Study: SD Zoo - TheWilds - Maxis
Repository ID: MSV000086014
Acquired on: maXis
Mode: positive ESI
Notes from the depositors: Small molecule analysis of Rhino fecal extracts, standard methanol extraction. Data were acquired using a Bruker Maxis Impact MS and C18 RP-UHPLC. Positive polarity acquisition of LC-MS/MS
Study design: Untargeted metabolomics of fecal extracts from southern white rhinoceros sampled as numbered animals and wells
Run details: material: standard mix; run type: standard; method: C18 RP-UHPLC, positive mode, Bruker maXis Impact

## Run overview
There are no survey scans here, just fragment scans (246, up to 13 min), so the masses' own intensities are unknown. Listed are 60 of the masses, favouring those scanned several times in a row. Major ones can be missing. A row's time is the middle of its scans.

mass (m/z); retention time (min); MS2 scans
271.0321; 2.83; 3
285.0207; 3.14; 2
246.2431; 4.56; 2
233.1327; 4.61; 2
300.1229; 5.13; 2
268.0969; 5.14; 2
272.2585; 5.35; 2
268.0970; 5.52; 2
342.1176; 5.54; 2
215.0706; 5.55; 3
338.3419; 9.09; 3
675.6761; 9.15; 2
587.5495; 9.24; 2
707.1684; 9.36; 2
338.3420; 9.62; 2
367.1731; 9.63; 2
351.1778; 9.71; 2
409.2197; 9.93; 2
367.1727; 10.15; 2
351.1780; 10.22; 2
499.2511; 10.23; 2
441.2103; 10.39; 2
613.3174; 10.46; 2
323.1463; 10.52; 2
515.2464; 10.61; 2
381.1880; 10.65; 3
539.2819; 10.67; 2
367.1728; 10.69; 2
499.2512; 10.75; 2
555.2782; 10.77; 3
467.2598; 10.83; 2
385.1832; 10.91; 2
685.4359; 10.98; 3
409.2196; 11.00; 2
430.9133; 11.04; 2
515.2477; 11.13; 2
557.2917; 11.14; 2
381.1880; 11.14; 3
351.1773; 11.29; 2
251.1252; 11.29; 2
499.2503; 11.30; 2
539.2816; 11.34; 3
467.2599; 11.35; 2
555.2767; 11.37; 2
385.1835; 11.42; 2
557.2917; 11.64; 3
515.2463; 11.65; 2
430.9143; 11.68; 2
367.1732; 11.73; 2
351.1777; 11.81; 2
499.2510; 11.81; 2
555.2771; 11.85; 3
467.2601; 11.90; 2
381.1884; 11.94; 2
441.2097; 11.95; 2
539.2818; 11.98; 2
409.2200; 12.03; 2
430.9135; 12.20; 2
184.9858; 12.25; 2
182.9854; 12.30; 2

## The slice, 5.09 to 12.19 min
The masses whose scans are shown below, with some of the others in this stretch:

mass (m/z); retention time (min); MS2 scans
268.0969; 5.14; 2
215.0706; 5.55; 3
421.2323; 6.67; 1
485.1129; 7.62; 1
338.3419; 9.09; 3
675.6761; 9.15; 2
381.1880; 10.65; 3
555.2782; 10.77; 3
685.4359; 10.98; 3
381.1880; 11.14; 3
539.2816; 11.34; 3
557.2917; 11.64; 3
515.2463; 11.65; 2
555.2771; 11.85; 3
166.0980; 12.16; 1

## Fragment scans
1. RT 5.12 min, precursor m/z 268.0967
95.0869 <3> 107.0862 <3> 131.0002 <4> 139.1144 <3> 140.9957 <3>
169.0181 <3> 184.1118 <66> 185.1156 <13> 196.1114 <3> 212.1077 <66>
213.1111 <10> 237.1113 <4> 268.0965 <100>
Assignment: The ion is C16H14NO3+. Estimated probability 0.99. Class: Coumarins and derivatives.
Peak assignments:
  184.1118 = C13H14N+ loss of C3O3
  196.1114 = C14H14N+ loss of C2O3
  212.1077 = C14H14NO+ loss of C2O2
  268.0965 = precursor

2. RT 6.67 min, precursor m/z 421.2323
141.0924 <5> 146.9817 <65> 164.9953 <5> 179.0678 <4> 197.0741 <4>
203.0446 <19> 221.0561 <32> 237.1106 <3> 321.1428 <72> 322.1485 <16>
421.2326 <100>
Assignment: Ion C18H39NaO7P+, likely [M+Na]+ of C18H39O7P; structure open. Estimated probability 0.99.
Chance of each structure for C18H39O7P [M+Na]+:
  17% Tri(butoxyethyl)phosphate, CCCCOCCOP(=O)(OCCOCCCC)OCCOCCCC
  83% other
Peak assignments:
  141.0924 = C8H13O2+
  146.9817 = C2H5NaO4P+
  203.0446 = C6H13NaO4P+
  221.0561 = C6H15NaO5P+
  321.1428 = C12H27NaO6P+
  421.2326 = precursor

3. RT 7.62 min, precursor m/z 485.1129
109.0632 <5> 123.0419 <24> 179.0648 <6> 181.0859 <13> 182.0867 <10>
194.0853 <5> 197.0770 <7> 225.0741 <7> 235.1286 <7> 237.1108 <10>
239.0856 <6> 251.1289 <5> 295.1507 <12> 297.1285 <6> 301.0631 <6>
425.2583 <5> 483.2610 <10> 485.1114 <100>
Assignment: The ion is C23H21F3N2NaO3S+. Another ion of the same compound would help confirm this. Estimated probability 0.90.
Peak assignments:
  109.0632 = C5H10NaO+
  194.0853 = C7H16NO3S+
  485.1114 = precursor

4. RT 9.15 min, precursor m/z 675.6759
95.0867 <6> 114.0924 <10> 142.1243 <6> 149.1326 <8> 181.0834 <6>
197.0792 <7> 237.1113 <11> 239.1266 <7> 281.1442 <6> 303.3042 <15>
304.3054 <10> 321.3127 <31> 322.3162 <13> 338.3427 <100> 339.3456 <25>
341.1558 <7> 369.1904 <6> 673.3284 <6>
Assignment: The ion is C44H87N2O2+. Estimated probability 0.99. Class: Fatty Acyls.
Peak assignments:
  95.0867 = C7H11+
  114.0924 = C6H12NO+
  142.1243 = C8H16NO+
  149.1326 = C11H17+
  338.3427 = C22H44NO+

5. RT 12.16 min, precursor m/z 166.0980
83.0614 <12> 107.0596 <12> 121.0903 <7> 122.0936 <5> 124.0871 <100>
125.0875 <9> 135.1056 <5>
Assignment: Ion C8H12N3O+, likely [M+H]+ of C8H11N3O; structure open. Estimated probability 0.98.
Peak assignments:
  83.0614 = C4H7N2+ loss of C4H5NO
  107.0596 = C6H7N2+ loss of C2H5NO
  124.0871 = C6H10N3+ loss of C2H2O

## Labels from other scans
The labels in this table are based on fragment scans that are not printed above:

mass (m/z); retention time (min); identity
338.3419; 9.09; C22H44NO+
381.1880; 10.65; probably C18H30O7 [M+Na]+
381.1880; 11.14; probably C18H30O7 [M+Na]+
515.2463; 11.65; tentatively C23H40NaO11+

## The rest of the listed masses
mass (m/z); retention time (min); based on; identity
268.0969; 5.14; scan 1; C16H14NO3+
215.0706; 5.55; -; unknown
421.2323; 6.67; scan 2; probably C18H39O7P [M+Na]+
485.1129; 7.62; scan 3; probably C23H21F3N2NaO3S+
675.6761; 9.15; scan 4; C44H87N2O2+
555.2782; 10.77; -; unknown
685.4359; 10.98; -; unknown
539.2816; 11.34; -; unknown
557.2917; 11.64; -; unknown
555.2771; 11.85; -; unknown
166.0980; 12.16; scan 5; probably C8H11N3O [M+H]+